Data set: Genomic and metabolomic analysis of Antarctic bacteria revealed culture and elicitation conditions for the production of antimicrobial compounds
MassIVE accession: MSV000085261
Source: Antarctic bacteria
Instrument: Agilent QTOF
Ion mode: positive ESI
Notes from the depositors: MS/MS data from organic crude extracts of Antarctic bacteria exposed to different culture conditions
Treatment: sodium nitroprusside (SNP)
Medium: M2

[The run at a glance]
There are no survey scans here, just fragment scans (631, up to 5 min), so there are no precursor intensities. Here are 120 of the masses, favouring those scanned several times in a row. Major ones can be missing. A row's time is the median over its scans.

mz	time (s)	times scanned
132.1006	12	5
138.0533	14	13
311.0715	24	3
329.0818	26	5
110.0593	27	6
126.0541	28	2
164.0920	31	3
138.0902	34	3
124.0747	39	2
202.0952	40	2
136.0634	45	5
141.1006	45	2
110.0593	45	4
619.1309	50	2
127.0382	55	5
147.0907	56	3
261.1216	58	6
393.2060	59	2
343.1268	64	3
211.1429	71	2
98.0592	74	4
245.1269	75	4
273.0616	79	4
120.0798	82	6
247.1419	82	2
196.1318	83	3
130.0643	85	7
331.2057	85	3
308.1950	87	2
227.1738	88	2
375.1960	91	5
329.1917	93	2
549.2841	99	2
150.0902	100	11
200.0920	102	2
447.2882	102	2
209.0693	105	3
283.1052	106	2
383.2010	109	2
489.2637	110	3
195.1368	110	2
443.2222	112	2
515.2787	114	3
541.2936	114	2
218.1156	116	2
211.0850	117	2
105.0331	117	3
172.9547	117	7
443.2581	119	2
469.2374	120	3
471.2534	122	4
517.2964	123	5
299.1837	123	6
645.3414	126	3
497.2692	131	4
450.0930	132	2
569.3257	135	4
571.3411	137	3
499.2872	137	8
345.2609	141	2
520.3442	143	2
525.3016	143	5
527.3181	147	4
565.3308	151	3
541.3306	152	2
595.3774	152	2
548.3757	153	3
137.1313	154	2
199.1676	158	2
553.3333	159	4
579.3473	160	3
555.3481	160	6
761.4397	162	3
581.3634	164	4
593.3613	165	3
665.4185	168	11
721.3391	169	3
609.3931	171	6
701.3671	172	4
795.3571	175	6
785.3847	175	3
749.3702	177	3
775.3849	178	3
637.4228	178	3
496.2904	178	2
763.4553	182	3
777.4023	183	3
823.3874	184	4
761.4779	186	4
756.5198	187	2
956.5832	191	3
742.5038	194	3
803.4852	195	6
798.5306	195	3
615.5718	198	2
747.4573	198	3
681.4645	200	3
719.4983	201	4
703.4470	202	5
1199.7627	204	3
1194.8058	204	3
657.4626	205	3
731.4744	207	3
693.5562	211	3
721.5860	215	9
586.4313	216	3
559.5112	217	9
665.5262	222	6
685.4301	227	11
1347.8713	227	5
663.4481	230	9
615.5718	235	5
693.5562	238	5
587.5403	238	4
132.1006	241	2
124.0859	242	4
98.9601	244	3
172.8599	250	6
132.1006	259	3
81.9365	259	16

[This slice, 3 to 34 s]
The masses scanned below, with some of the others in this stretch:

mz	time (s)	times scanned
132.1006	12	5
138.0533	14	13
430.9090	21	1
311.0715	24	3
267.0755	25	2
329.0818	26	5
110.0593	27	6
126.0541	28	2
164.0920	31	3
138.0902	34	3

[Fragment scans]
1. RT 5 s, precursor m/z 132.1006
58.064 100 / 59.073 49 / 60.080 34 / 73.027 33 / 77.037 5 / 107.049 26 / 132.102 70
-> Ion C6H14NO2+, likely [M+H]+ of C6H13NO2; structure open. Estimated probability 0.90.
Ranked candidates for C6H13NO2 [M+H]+:
- Beta-alanine betaine, C[N+](C)(C)CCC(=O)[O-]: 56%
- something else: 44%
Fragment ions:
- 58.064 C3H8N+
- 60.080 C3H10N+
- 73.027 C3H5O2+
- 132.102 precursor

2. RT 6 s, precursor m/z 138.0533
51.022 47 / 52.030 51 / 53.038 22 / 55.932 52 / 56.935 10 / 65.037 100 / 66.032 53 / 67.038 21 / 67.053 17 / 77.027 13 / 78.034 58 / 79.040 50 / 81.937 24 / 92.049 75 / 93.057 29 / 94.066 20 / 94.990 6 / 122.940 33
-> Composition C7H8NO2+; not identified further. Estimated probability 1.00.
Fragment ions:
- 51.022 C4H3+
- 53.038 C4H5+
- 65.037 C5H5+
- 67.053 C5H7+
- 78.034 C5H4N+
- 92.049 C6H6N+
- 94.066 C6H8N+

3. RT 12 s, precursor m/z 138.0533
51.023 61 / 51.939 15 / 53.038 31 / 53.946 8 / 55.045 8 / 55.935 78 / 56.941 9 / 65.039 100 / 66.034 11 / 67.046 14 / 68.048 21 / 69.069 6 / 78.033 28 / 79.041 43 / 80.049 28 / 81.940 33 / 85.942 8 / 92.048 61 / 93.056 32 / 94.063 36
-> Composition C7H8NO2+; not identified further. Estimated probability 1.00. Class: Pyridines and derivatives.
Fragment ions:
- 51.023 C4H3+
- 53.038 C4H5+
- 65.039 C5H5+
- 66.034 C4H4N+
- 68.048 C4H6N+
- 78.033 C5H4N+
- 80.049 C5H6N+
- 92.048 C6H6N+
- 94.063 C6H8N+

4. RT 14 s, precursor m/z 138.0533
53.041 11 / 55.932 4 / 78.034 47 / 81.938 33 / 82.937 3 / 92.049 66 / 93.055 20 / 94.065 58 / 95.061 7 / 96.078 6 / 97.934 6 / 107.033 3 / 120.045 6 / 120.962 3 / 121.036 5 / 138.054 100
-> Composition C7H8NO2+; not identified further. Estimated probability 1.00. Class: Pyridines and derivatives.
Fragment ions:
- 78.034 C5H4N+
- 92.049 C6H6N+
- 94.065 C6H8N+
- 120.045 C7H6NO+
- 138.054 precursor

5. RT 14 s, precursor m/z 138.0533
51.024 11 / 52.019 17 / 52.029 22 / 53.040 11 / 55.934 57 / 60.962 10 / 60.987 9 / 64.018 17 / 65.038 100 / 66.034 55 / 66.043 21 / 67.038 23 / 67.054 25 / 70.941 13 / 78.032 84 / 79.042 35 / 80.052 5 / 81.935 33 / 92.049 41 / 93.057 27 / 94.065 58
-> Composition C7H8NO2+; not identified further. Estimated probability 1.00. Class: Pyridines and derivatives.
Fragment ions:
- 51.024 C4H3+
- 52.019 C3H2N+
- 64.018 C4H2N+
- 65.038 C5H5+
- 66.034 C4H4N+
- 67.054 C5H7+
- 78.032 C5H4N+
- 92.049 C6H6N+
- 94.065 C6H8N+

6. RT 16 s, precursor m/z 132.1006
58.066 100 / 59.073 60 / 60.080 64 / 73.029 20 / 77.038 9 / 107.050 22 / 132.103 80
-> Ion C6H14NO2+, likely [M+H]+ of C6H13NO2; structure open. Estimated probability 0.90.
Ranked candidates for C6H13NO2 [M+H]+:
- Beta-alanine betaine, C[N+](C)(C)CCC(=O)[O-]: 56%
- something else: 44%
Fragment ions:
- 58.066 C3H8N+
- 60.080 C3H10N+
- 73.029 C3H5O2+
- 132.103 precursor

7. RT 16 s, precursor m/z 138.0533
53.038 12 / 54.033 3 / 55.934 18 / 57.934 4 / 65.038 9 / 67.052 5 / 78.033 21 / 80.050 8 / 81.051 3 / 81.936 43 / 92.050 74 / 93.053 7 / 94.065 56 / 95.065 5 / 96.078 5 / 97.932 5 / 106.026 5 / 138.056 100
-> Composition C7H8NO2+; not identified further. Estimated probability 1.00. Class: Pyridines and derivatives.
Fragment ions:
- 53.038 C4H5+
- 54.033 C3H4N+
- 65.038 C5H5+
- 78.033 C5H4N+
- 80.050 C5H6N+
- 92.050 C6H6N+
- 94.065 C6H8N+
- 138.056 precursor

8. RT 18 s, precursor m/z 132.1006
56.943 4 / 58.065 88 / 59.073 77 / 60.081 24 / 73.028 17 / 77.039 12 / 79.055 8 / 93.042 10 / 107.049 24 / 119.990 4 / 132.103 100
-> Ion C6H14NO2+, likely [M+H]+ of C6H13NO2; structure open. Estimated probability 0.90.
Ranked candidates for C6H13NO2 [M+H]+:
- Beta-alanine betaine, C[N+](C)(C)CCC(=O)[O-]: 56%
- something else: 44%
Fragment ions:
- 58.065 C3H8N+
- 60.081 C3H10N+
- 73.028 C3H5O2+
- 79.055 C6H7+
- 132.103 precursor

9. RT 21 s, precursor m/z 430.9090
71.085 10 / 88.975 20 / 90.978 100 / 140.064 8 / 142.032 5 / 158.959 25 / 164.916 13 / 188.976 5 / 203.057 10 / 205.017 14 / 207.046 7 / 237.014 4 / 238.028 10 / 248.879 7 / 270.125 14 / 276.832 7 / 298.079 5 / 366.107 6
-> Likely inorganic or metal-containing ion. This scan alone may not settle the call. Estimated probability 0.61.

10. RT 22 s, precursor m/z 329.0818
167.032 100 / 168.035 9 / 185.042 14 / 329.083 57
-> Ion C12H18NaO9+, likely [M+Na]+ of C12H18O9; structure open. Estimated probability 0.98.
Fragment ions:
- 167.032 C6H8NaO4+
- 185.042 C6H10NaO5+
- 329.083 precursor

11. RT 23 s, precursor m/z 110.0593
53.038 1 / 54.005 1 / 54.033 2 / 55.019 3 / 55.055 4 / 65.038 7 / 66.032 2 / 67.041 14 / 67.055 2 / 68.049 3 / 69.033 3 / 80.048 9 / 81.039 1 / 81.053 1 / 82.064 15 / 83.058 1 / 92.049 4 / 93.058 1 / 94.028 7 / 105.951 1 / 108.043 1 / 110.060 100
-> Ion C6H8NO+, likely [M+H]+ of C6H7NO; structure open. Estimated probability 0.72.
Fragment ions:
- 53.038 C4H5+
- 54.033 C3H4N+
- 55.019 C3H3O+
- 55.055 C4H7+
- 65.038 C5H5+
- 67.055 C5H7+
- 68.049 C4H6N+
- 69.033 C4H5O+
- 80.048 C5H6N+
- 82.064 C5H8N+
- 92.049 C6H6N+
- 94.028 C5H4NO+
- 110.060 precursor

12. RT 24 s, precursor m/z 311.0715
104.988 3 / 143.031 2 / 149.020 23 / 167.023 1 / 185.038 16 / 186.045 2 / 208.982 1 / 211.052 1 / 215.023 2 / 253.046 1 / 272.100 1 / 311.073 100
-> Ion C12H16NaO8+, likely [M+Na]+ of C12H16O8; structure open. Estimated probability 0.91.
Ranked candidates for C12H16O8 [M+Na]+:
- Cc1occc(=O)c1OC1OC(CO)C(O)C(O)C1O: 20%
- Glucosylisomaltol, CC(=O)c1occc1OC1OC(CO)C(O)C(O)C1O: 5%
- CC(=O)c1cc(OC2OC(CO)C(O)C(O)C2O)co1: 3%
- something else: 72%
Fragment ions:
- 143.031 C4H8NaO4+
- 149.020 C6H6NaO3+
- 311.073 precursor

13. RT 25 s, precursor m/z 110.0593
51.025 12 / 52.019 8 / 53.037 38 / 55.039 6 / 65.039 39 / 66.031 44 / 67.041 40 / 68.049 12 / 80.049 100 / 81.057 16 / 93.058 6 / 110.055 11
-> Ion C6H8NO+, likely [M+H]+ of C6H7NO; structure open. Estimated probability 0.94.
Ranked candidates for C6H7NO [M+H]+:
- Cn1cccc1C=O: 20%
- 5-Methyl-1H-pyrrole-2-carbaldehyde, Cc1ccc(C=O)[nH]1: 11%
- 4-methyl-1H-pyrrole-2-carbaldehyde, Cc1c[nH]c(C=O)c1: 10%
- 4-methyl-1H-pyrrole-3-carbaldehyde, Cc1c[nH]cc1C=O: 7%
- something else: 52%
Fragment ions:
- 52.019 C3H2N+
- 53.037 C4H5+
- 65.039 C5H5+
- 68.049 C4H6N+
- 80.049 C5H6N+

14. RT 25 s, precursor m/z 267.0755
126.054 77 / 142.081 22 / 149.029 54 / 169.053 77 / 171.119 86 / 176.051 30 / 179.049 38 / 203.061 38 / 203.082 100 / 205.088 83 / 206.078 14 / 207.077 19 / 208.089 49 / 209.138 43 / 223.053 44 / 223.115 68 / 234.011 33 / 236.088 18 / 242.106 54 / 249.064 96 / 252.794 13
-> Mass differences fit H2O to 249.064, CH2O2 + H2O to 203.061.

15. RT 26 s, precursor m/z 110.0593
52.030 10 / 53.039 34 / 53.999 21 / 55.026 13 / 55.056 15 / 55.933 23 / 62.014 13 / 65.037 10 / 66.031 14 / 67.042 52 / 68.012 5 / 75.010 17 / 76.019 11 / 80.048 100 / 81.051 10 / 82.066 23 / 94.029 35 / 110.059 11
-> Ion C6H8NO+, likely [M+H]+ of C6H7NO; structure open. Estimated probability 0.97. Class: Pyridines and derivatives.
Ranked candidates for C6H7NO [M+H]+:
- 6-Methyl-3-hydroxypyridine, Cc1ccc(O)cn1: 35%
- something else: 65%
Fragment ions:
- 53.039 C4H5+
- 53.999 C2NO+
- 55.056 C4H7+
- 65.037 C5H5+
- 68.012 C3H2NO+
- 80.048 C5H6N+
- 82.066 C5H8N+
- 94.029 C5H4NO+
- 110.059 precursor

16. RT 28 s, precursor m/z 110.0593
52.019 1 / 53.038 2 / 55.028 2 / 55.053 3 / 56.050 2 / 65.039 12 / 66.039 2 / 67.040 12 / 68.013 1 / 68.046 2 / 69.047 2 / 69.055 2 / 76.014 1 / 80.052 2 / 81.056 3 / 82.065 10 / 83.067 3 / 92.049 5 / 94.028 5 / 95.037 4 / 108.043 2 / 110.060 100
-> Ion C6H8NO+, likely [M+H]+ of C6H7NO; structure open. Estimated probability 0.91.
Fragment ions:
- 52.019 C3H2N+
- 53.038 C4H5+
- 55.053 C4H7+
- 56.050 C3H6N+
- 65.039 C5H5+
- 68.013 C3H2NO+
- 82.065 C5H8N+
- 92.049 C6H6N+
- 94.028 C5H4NO+
- 110.060 precursor

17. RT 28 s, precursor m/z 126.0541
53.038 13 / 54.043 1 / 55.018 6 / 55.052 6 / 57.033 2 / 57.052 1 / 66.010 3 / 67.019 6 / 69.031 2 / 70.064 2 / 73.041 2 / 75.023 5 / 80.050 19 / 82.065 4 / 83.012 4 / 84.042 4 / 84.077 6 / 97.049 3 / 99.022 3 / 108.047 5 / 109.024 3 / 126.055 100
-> Composition C6H8NO2+; not identified further. Estimated probability 0.98.
Fragment ions:
- 53.038 C4H5+
- 55.018 C3H3O+
- 57.033 C3H5O+
- 70.064 C4H8N+
- 80.050 C5H6N+
- 82.065 C5H8N+
- 83.012 C4H3O2+
- 126.055 precursor

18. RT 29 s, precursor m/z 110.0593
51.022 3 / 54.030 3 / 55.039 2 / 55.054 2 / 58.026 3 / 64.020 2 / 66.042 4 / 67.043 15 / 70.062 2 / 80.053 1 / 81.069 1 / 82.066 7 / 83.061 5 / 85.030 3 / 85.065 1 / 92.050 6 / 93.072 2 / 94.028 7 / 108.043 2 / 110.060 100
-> Ion C6H8NO+, likely [M+H]+ of C6H7NO; structure open. Estimated probability 0.97.
Ranked candidates for C6H7NO [M+H]+:
- 6-Methyl-3-hydroxypyridine, Cc1ccc(O)cn1: 13%
- 1-Methyl-2-pyridone, Cn1ccccc1=O: 5%
- 3-Hydroxy-2-methylpyridine, Cc1ncccc1O: 4%
- something else: 78%
Fragment ions:
- 51.022 C4H3+
- 55.054 C4H7+
- 82.066 C5H8N+
- 92.050 C6H6N+
- 94.028 C5H4NO+
- 110.060 precursor

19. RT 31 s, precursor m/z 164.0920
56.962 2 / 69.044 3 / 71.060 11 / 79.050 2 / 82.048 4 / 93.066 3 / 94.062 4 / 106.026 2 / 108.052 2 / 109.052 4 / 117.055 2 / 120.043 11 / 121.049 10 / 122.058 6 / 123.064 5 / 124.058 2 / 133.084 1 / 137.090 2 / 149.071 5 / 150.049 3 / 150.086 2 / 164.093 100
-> Composition C7H10N5+; not identified further. Estimated probability 0.99. Class: Imidazopyrimidines.
Fragment ions:
- 69.044 C3H5N2+
- 71.060 C3H7N2+
- 109.052 C4H5N4+
- 121.049 C5H5N4+
- 164.093 precursor

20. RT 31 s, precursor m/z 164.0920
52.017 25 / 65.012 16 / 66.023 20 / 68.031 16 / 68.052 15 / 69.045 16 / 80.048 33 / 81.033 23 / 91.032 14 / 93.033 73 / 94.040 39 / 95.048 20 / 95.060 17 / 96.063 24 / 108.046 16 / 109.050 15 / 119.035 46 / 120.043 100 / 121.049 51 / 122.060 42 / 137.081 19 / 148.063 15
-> [M+H]+ of C7H9N5. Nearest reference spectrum 6-dimethylaminopurine, CN(C)c1ncnc2[nH]cnc12; the fit is partial, so an isomer is as likely. (Imidazopyrimidines).
Fragment ions:
- 52.017 C3H2N+
- 65.012 C3HN2+
- 69.045 C3H5N2+
- 94.040 C4H4N3+
- 95.060 C5H7N2+
- 119.035 C5H3N4+
- 121.049 C5H5N4+
- 137.081 C6H9N4+

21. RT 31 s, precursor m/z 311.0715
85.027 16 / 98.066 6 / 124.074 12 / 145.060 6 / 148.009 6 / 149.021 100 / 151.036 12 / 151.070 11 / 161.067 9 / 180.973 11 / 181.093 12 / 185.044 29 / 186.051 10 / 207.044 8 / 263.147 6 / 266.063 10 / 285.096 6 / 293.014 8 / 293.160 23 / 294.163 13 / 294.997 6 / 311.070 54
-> Ion C12H16NaO8+, likely [M+Na]+ of C12H16O8; structure open. Estimated probability 0.81.
Fragment ions:
- 149.021 C6H6NaO3+
- 151.036 C6H8NaO3+
- 185.044 C8H9O5+
- 311.070 precursor

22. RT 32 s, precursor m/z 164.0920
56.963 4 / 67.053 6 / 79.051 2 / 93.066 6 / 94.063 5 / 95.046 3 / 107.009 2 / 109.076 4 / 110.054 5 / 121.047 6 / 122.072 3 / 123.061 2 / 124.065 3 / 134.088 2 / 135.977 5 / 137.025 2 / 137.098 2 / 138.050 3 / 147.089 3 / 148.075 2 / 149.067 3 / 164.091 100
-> Ion formula probably C7H10N5+.

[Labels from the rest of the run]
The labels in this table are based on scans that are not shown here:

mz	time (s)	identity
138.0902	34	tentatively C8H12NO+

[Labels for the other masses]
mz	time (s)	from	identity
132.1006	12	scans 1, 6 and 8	probably C6H13NO2 [M+H]+
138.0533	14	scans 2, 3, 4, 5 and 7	C7H8NO2+
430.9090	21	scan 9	probably an inorganic or metal-containing ion
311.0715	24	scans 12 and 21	probably C12H16O8 [M+Na]+
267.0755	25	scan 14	unknown
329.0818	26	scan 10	probably C12H18O9 [M+Na]+
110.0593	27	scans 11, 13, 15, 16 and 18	probably C6H7NO [M+H]+
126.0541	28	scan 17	C6H8NO2+
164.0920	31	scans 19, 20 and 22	tentatively 6-dimethylaminopurine or an isomer, C7H9N5 [M+H]+